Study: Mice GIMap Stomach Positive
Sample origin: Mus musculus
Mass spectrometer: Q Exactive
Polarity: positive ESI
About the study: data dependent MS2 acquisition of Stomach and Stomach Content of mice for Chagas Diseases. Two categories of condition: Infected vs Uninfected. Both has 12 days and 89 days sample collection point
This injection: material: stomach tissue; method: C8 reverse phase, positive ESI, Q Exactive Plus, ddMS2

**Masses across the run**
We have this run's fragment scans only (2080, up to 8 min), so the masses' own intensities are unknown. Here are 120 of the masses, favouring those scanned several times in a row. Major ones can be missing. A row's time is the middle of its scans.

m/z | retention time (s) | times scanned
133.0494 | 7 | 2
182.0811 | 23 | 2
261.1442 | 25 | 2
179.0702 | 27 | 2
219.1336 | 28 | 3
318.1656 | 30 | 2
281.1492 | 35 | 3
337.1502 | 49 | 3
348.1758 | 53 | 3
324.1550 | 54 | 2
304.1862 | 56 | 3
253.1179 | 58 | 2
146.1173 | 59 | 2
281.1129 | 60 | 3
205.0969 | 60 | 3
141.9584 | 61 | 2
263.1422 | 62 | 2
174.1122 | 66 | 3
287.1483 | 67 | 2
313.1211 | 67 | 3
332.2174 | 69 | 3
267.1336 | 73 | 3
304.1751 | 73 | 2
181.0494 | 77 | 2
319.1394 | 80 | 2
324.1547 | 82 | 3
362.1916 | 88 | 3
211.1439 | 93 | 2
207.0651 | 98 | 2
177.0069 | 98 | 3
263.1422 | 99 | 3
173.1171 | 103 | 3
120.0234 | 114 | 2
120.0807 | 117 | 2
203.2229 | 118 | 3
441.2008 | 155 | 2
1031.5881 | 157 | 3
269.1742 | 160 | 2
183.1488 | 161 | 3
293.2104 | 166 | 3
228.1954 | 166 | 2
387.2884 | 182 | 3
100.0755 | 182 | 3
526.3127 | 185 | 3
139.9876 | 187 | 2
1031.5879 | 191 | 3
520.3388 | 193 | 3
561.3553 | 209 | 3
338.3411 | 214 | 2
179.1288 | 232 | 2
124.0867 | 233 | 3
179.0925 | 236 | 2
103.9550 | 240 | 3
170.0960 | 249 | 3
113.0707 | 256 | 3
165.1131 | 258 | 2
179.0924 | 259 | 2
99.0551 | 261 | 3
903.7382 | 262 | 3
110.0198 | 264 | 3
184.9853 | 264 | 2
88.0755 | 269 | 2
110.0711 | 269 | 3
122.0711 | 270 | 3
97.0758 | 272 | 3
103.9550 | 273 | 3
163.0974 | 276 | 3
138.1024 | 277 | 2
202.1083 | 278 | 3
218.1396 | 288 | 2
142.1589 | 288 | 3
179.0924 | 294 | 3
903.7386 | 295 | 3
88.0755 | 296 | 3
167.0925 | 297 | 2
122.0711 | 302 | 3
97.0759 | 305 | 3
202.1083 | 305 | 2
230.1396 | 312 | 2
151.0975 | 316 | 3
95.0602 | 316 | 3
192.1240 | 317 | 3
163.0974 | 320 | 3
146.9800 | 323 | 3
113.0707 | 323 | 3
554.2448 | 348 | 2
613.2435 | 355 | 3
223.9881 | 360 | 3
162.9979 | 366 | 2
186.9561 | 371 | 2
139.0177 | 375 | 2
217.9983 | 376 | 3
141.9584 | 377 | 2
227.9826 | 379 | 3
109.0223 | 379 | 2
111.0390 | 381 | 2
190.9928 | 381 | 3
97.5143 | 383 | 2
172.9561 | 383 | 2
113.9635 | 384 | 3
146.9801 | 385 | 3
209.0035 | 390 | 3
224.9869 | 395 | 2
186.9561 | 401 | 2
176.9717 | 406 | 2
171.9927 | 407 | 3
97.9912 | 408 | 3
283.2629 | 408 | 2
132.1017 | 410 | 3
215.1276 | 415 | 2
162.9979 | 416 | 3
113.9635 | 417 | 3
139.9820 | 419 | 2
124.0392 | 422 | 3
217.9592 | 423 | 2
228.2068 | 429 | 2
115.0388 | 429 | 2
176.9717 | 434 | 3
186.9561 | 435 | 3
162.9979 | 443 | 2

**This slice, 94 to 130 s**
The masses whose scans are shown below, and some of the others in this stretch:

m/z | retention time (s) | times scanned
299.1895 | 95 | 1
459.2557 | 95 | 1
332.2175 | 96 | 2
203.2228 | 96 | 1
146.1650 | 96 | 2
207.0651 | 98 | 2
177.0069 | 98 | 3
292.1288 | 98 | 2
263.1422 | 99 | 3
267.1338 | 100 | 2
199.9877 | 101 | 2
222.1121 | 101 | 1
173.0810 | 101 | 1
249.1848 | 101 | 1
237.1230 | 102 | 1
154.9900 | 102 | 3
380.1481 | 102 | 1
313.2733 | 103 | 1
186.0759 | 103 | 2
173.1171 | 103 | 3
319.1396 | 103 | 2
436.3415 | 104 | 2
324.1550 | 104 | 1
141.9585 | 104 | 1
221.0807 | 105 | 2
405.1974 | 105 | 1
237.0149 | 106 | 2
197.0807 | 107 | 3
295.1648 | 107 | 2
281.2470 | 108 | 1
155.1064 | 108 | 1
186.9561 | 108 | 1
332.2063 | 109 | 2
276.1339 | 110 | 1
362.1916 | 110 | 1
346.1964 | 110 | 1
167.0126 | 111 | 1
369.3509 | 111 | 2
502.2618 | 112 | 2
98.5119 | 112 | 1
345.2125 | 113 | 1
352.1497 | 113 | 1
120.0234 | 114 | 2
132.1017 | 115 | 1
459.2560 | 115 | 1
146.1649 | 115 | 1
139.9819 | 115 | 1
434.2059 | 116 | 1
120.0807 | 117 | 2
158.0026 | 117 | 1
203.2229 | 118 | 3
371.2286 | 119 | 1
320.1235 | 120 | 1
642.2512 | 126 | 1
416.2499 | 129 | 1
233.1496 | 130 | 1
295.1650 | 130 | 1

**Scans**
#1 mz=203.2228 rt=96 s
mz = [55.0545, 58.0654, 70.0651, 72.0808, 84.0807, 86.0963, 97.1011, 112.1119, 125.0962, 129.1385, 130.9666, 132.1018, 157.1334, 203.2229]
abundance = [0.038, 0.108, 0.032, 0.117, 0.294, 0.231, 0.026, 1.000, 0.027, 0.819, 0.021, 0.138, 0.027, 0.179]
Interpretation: The ion is C10H27N4+. (p = 1.00) Class: Organonitrogen compounds.

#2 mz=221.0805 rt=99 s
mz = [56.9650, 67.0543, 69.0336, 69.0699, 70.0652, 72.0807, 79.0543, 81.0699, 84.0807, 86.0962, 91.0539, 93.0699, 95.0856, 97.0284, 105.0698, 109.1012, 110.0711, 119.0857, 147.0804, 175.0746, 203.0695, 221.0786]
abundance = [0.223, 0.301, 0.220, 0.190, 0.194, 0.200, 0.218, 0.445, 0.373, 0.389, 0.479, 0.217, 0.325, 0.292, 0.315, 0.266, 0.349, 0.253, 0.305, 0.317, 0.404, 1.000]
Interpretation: Precursor loses H2O to 203.0695, CH2O2 to 175.0746, C2H2O3 to 147.0804. Low-mass fragments fit 110.0711 C5H8N3+, 91.0539 C7H7+, 86.0962 C5H12N+, 84.0807 C5H10N+, 81.0699 C6H9+.

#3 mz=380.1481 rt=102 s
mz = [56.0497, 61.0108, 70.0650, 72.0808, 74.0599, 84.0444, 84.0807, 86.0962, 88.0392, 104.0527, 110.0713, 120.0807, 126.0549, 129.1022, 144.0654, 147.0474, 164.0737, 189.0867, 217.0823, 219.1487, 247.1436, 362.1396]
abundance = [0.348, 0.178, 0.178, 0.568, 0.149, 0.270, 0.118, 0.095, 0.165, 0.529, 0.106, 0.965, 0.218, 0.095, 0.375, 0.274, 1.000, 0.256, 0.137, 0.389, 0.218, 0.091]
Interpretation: Low-mass fragments fit 144.0654 C6H10NO3+, 120.0807 C8H10N+, 84.0444 C4H6NO+, 72.0808 C4H10N+, 56.0497 C3H6N+. Ranked ion formulas (unconfirmed): C14H26N3O7S+ 0.78. Top candidate: [M+H]+ of C14H25N3O7S.

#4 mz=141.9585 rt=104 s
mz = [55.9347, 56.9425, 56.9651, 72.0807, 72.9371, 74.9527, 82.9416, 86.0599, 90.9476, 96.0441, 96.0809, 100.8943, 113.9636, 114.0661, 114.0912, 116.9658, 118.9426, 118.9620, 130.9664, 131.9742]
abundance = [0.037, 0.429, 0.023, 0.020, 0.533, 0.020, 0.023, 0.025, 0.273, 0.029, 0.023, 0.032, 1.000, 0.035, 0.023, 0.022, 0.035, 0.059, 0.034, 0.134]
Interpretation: Likely inorganic or metal-containing ion. (p = 0.80)

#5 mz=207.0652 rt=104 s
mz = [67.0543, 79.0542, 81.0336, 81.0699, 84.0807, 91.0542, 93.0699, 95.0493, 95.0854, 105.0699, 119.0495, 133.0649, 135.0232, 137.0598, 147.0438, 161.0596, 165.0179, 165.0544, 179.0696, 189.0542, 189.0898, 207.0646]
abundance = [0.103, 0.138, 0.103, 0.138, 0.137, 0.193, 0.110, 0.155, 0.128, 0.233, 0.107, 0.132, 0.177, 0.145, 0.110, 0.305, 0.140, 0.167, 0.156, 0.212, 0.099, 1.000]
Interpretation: Precursor loses H2O to 189.0542, CO to 179.0696, C2H2O to 165.0544, CH2O2 to 161.0596. Low-mass fragments fit 137.0598 C8H9O2+, 105.0699 C8H9+, 95.0493 C6H7O+, 91.0542 C7H7+, 79.0542 C6H7+.

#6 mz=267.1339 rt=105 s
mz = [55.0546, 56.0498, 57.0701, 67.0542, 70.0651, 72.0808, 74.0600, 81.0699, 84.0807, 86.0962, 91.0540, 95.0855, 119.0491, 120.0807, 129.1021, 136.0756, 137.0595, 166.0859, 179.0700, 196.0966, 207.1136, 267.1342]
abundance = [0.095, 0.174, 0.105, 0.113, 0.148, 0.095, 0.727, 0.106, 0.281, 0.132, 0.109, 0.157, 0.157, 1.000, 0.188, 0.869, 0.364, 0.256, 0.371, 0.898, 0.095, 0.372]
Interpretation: [M+H]+ of C13H18N2O4; a weak lead is H-Thr-Phe-OH, CC(O)C(N)C(=O)NC(Cc1ccccc1)C(=O)O or something close to it. (p = 0.67). Class: Carboxylic acids and derivatives.
Candidates for C13H18N2O4 [M+H]+, with the chance of each: H-Thr-Phe-OH, CC(O)C(N)C(=O)NC(Cc1ccccc1)C(=O)O (21%) | not listed (79%)

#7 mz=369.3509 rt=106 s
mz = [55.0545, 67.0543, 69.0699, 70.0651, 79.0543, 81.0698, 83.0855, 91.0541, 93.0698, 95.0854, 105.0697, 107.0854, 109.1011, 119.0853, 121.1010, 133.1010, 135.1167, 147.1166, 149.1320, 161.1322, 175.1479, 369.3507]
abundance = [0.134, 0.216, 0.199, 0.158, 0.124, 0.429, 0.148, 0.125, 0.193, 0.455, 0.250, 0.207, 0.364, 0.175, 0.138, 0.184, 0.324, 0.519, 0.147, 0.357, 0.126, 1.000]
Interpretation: Low-mass fragments fit 161.1322 C12H17+, 147.1166 C11H15+, 109.1011 C8H13+, 95.0854 C7H11+, 81.0698 C6H9+.

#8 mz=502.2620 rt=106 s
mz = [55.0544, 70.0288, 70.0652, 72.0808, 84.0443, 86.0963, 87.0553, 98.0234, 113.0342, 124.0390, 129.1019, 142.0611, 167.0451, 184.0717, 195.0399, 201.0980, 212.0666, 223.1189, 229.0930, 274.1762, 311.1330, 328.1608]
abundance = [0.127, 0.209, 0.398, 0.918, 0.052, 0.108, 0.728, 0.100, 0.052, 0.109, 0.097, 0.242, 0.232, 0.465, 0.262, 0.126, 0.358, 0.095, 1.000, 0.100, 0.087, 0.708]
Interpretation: Low-mass fragments fit 142.0611 C5H8N3O2+, 87.0553 C3H7N2O+, 72.0808 C4H10N+, 70.0652 C4H8N+, 70.0288 C3H4NO+.

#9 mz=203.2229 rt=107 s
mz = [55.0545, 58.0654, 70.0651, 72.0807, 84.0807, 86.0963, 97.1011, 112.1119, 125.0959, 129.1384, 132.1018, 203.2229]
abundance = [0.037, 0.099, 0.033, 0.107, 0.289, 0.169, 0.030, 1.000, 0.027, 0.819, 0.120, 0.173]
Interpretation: The ion is C10H27N4+. (p = 1.00) Class: Organonitrogen compounds.

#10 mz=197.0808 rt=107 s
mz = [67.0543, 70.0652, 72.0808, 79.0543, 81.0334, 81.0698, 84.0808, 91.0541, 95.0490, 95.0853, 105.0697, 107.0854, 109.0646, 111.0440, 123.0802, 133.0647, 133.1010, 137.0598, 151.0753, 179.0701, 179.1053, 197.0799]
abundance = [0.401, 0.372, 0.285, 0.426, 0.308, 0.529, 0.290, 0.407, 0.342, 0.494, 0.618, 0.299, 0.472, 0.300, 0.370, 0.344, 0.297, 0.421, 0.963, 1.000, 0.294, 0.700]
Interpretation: Precursor loses H2O to 179.0701, CH2O2 to 151.0753, C2H4O2 to 137.0598, C2H2O3 to 123.0802. Low-mass fragments fit 109.0646 C7H9O+, 105.0697 C8H9+, 95.0853 C7H11+, 81.0698 C6H9+, 79.0543 C6H7+.

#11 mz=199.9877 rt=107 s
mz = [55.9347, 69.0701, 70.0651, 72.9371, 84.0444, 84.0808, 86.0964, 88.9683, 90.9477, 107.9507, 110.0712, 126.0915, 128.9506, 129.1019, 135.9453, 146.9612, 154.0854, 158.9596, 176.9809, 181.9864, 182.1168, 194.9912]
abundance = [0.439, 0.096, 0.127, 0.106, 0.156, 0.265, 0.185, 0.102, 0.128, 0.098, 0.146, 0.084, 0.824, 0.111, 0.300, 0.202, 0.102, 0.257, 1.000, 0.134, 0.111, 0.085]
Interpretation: Reads as iron adduct ion (FeC5H8N2O3+). (p = 0.95)

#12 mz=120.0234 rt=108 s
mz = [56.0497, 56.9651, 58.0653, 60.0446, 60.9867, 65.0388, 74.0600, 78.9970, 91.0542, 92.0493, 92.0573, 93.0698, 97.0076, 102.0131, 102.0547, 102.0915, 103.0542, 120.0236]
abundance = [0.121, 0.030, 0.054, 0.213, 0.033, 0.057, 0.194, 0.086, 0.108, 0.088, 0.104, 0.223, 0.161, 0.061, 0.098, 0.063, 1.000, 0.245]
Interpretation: Low-mass fragments fit 60.0446 C2H6NO+.

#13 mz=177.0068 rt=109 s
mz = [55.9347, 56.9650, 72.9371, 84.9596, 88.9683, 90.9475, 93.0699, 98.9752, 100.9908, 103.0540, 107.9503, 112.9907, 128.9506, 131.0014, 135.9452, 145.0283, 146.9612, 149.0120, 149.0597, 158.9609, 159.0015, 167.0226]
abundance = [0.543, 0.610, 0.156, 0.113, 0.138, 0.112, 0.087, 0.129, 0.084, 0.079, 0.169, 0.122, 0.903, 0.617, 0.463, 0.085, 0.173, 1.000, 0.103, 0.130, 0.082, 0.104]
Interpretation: Likely inorganic or metal-containing ion. (p = 0.80)

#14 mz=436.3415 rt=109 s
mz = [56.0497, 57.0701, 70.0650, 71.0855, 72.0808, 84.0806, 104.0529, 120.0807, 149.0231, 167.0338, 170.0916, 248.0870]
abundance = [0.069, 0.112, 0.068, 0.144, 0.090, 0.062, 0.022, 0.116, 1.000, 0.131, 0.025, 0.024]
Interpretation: Likely formula C26H42O4 ([M+NH4]+, ion C26H46NO4+). (p = 0.89). Class: Benzene and substituted derivatives.
Candidates for C26H42O4 [M+NH4]+, with the chance of each: Dinonyl phthalate, CCCCCCCCCOC(=O)c1ccccc1C(=O)OCCCCCCCCC (11%) | Octyl decyl phthalate, CCCCCCCCCCOC(=O)c1ccccc1C(=O)OCCCCCCCC (5%) | 1-O-heptyl 2-O-undecyl benzene-1,2-dicarboxylate, CCCCCCCCCCCOC(=O)c1ccccc1C(=O)OCCCCCCC (4%) | bis(2-ethylheptyl) benzene-1,2-dicarboxylate, CCCCCC(CC)COC(=O)c1ccccc1C(=O)OCC(CC)CCCCC (3%) | not listed (77%)

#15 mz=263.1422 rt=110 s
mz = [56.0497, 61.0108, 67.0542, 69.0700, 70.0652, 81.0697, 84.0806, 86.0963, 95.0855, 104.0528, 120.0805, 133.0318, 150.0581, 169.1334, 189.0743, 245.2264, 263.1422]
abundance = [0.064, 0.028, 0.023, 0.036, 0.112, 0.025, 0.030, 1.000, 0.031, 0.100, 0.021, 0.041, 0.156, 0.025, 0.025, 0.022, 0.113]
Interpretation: Likely formula C11H22N2O3S ([M+H]+, ion C11H23N2O3S+). (p = 0.93). Class: Carboxylic acids and derivatives.
Candidates for C11H22N2O3S [M+H]+, with the chance of each: Leu-met, CSCCC(NC(=O)C(N)CC(C)C)C(=O)O (17%) | H-Ile-Met-OH, CCC(C)C(N)C(=O)NC(CCSC)C(=O)O (7%) | not listed (76%)

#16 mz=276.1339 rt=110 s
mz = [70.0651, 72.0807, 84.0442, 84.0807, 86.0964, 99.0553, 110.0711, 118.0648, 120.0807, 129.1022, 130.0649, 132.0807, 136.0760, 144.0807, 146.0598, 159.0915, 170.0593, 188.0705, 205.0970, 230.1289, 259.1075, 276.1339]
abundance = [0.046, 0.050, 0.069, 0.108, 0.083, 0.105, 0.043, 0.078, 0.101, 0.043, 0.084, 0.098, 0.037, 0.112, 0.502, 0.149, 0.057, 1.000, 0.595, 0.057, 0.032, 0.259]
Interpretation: [M+H]+ of C14H17N3O3; probably Alanyl-tryptophan, CC(N)C(=O)NC(Cc1c[nH]c2ccccc12)C(=O)O or a near isomer. (p = 0.72) Class: Carboxylic acids and derivatives.

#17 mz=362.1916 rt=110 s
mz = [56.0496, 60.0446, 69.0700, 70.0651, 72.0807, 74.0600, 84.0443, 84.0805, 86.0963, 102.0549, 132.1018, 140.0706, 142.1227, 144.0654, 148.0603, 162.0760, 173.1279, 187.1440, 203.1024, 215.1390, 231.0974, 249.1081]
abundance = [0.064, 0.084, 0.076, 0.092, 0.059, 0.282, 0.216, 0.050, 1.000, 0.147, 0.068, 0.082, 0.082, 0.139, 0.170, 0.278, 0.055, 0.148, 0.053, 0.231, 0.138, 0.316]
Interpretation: [M+H]+ of C15H27N3O7; a weak lead is Ile-Thr-Glu, CCC(C)C(N)C(=O)NC(C(=O)NC(CCC(=O)O)C(=O)O)C(C)O or something close to it. (p = 0.52). Class: Polypeptides.
Candidates for C15H27N3O7 [M+H]+, with the chance of each: Ile-Thr-Glu, CCC(C)C(N)C(=O)NC(C(=O)NC(CCC(=O)O)C(=O)O)C(C)O (18%) | Leu-Thr-Glu, CC(C)CC(N)C(=O)NC(C(=O)NC(CCC(=O)O)C(=O)O)C(C)O (4%) | not listed (78%)

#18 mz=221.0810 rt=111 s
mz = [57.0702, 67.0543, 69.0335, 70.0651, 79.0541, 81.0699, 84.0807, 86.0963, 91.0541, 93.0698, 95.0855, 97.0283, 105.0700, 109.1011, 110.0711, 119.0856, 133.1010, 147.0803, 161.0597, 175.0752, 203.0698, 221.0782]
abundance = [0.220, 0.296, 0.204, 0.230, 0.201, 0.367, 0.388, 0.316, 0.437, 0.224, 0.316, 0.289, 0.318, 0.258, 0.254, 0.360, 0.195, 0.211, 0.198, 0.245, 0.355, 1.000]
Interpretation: Precursor loses H2O to 203.0698, CH2O2 to 175.0752, C2H4O2 to 161.0597, C2H2O3 to 147.0803. Low-mass fragments fit 119.0856 C9H11+, 105.0700 C8H9+, 91.0541 C7H7+, 84.0807 C5H10N+, 81.0699 C6H9+.

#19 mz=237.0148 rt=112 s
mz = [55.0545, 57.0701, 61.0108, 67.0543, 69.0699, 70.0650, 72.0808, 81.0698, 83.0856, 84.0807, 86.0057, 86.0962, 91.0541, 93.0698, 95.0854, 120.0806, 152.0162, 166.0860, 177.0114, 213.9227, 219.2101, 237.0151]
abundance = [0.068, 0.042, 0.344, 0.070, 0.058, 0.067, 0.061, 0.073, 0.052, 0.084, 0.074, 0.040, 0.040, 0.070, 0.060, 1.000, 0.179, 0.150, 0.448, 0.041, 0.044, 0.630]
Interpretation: The ion is C10H9N2OS2+.

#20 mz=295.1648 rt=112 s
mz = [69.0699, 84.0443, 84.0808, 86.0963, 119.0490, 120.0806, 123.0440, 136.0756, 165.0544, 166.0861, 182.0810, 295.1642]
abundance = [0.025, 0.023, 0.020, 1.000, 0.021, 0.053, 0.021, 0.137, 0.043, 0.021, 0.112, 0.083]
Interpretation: [M+H]+ of C15H22N2O4; a weak lead is H-Leu-Tyr-OH, CC(C)CC(N)C(=O)NC(Cc1ccc(O)cc1)C(=O)O or something close to it. (p = 0.64) Class: Carboxylic acids and derivatives.

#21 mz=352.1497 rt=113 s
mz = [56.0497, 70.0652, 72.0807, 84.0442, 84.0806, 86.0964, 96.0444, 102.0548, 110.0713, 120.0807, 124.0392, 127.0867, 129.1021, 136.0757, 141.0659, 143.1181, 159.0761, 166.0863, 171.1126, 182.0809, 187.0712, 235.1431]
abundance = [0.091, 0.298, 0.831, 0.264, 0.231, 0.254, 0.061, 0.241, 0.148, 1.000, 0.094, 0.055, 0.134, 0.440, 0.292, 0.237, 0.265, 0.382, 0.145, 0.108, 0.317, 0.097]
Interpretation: Level 3: related to the [M+H]+ ion of Glu-Val-Phe, CC(C)C(NC(=O)C(N)CCC(=O)O)C(=O)NC(Cc1ccccc1)C(=O)O, with -C3H6 (-42.0470 Da). That gives C16H21N3O6 ([M+H]+). The link is tentative.

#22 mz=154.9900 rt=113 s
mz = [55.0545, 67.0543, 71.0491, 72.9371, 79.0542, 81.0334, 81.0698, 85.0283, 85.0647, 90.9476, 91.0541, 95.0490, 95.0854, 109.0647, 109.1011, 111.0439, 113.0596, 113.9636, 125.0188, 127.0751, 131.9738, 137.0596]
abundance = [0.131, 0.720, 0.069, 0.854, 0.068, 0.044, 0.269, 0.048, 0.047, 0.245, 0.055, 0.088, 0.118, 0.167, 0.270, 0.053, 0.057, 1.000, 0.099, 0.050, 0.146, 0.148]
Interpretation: Reads as iron adduct ion (FeC4H7N2O+). (p = 0.91)

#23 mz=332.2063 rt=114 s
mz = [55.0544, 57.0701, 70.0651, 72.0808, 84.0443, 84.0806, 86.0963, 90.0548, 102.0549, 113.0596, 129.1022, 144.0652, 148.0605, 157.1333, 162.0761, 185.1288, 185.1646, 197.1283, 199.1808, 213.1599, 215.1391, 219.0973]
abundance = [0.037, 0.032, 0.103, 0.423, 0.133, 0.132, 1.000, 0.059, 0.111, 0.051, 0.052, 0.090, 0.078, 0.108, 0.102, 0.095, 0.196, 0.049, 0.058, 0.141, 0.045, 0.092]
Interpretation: Best ion formula, uncertain: C16H30NO6+. (p = 0.69).
Candidates for C16H29NO6 [M+H]+, with the chance of each: 3-hydroxyundecanoyl glutamic acid, CCCCCCCCC(O)CC(=O)NC(CCC(=O)O)C(=O)O (in silico) (8%) | 3-hydroxydecanoyl L-2-aminoadipic acid, CCCCCCCC(O)CC(=O)NC(CCCC(=O)O)C(=O)O (in silico) (7%) | not listed (85%)

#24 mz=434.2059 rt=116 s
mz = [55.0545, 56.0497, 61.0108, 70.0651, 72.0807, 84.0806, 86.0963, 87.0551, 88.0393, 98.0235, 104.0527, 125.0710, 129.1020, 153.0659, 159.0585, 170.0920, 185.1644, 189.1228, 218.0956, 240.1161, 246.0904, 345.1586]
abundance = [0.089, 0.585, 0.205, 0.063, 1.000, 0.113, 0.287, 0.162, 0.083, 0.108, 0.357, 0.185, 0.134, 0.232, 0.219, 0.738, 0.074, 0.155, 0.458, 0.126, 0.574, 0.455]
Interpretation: Likely formula C17H31N5O6S ([M+H]+, ion C17H32N5O6S+). (p = 0.98). Class: Carboxylic acids and derivatives.
Candidates for C17H31N5O6S [M+H]+, with the chance of each: CSCCC(NC(=O)C(N)CC(N)=O)C(=O)NC(C(=O)NC(C)C(=O)O)C(C)C (in silico) (18%) | not listed (82%)

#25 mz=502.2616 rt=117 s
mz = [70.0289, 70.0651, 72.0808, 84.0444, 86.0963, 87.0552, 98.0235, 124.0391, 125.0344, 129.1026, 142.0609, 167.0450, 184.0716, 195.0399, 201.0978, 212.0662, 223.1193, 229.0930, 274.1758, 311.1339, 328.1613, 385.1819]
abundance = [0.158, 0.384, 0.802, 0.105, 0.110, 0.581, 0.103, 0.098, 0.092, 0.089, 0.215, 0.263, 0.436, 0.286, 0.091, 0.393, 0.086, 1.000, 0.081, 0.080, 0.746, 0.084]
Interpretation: Low-mass fragments fit 142.0609 C5H8N3O2+, 87.0552 C3H7N2O+, 72.0808 C4H10N+, 70.0651 C4H8N+, 70.0289 C3H4NO+.

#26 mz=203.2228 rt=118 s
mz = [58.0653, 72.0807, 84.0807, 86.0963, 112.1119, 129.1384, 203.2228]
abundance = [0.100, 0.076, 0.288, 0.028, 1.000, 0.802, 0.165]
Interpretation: The ion is C10H27N4+. (p = 1.00) Class: Organonitrogen compounds.

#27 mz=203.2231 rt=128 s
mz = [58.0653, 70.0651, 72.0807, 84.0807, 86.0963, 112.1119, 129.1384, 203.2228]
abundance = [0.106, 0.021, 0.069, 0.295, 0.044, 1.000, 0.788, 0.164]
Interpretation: The ion is C10H27N4+. (p = 1.00) Class: Organonitrogen compounds.

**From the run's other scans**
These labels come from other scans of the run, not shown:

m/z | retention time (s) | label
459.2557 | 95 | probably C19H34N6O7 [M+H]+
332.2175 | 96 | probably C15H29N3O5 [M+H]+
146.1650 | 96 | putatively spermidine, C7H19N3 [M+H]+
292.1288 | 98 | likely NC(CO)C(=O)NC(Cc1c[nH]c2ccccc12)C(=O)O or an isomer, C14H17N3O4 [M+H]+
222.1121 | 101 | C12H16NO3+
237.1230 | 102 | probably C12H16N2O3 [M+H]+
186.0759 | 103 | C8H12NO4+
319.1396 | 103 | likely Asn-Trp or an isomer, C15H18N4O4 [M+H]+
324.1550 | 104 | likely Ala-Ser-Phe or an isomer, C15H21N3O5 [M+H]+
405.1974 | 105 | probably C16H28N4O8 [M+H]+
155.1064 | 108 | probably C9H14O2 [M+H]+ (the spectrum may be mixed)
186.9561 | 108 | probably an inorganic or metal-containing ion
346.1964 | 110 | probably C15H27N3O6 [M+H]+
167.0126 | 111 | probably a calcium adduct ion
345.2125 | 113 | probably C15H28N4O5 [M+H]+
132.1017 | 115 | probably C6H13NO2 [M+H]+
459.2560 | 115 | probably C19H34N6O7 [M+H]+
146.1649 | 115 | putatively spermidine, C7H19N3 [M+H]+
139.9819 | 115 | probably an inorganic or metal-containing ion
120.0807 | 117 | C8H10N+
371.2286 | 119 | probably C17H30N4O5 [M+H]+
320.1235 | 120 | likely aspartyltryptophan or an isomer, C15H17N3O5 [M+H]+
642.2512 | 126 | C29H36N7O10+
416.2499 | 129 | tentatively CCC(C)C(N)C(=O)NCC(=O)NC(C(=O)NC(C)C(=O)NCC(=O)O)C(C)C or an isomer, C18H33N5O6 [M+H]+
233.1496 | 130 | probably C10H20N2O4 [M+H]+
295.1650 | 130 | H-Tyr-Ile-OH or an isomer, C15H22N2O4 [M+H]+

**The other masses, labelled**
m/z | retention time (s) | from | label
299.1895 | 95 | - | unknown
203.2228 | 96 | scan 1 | C10H27N4+
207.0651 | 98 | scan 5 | unknown
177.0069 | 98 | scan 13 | probably an inorganic or metal-containing ion
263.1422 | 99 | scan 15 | probably C11H22N2O3S [M+H]+
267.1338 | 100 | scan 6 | tentatively H-Thr-Phe-OH or an isomer, C13H18N2O4 [M+H]+
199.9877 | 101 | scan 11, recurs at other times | probably an iron adduct ion (perhaps background, or a peak's tail)
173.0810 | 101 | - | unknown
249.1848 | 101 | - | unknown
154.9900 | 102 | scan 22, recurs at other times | probably an iron adduct ion (perhaps background, or a peak's tail)
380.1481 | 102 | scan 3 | unknown
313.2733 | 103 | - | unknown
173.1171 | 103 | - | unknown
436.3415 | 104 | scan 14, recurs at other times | probably C26H42O4 [M+NH4]+ (perhaps background, or a peak's tail)
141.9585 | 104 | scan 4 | probably an inorganic or metal-containing ion
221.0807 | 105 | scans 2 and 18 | unknown
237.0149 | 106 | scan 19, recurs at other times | probably C10H9N2OS2+ (perhaps background, or a peak's tail)
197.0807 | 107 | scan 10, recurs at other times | unknown (perhaps background, or a peak's tail)
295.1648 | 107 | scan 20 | tentatively H-Leu-Tyr-OH or an isomer, C15H22N2O4 [M+H]+
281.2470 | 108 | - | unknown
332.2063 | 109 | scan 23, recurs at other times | tentatively C16H30NO6+ (perhaps background, or a peak's tail)
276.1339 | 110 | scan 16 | likely Alanyl-tryptophan or an isomer, C14H17N3O3 [M+H]+
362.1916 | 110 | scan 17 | tentatively Ile-Thr-Glu or an isomer, C15H27N3O7 [M+H]+
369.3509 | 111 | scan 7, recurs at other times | unknown (perhaps background, or a peak's tail)
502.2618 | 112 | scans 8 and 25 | unknown
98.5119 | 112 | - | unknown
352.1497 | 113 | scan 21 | probably C16H21N3O6 [M+H]+
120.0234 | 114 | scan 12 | unknown
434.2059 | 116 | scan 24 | probably C17H31N5O6S [M+H]+
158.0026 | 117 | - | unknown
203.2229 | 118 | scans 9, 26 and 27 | C10H27N4+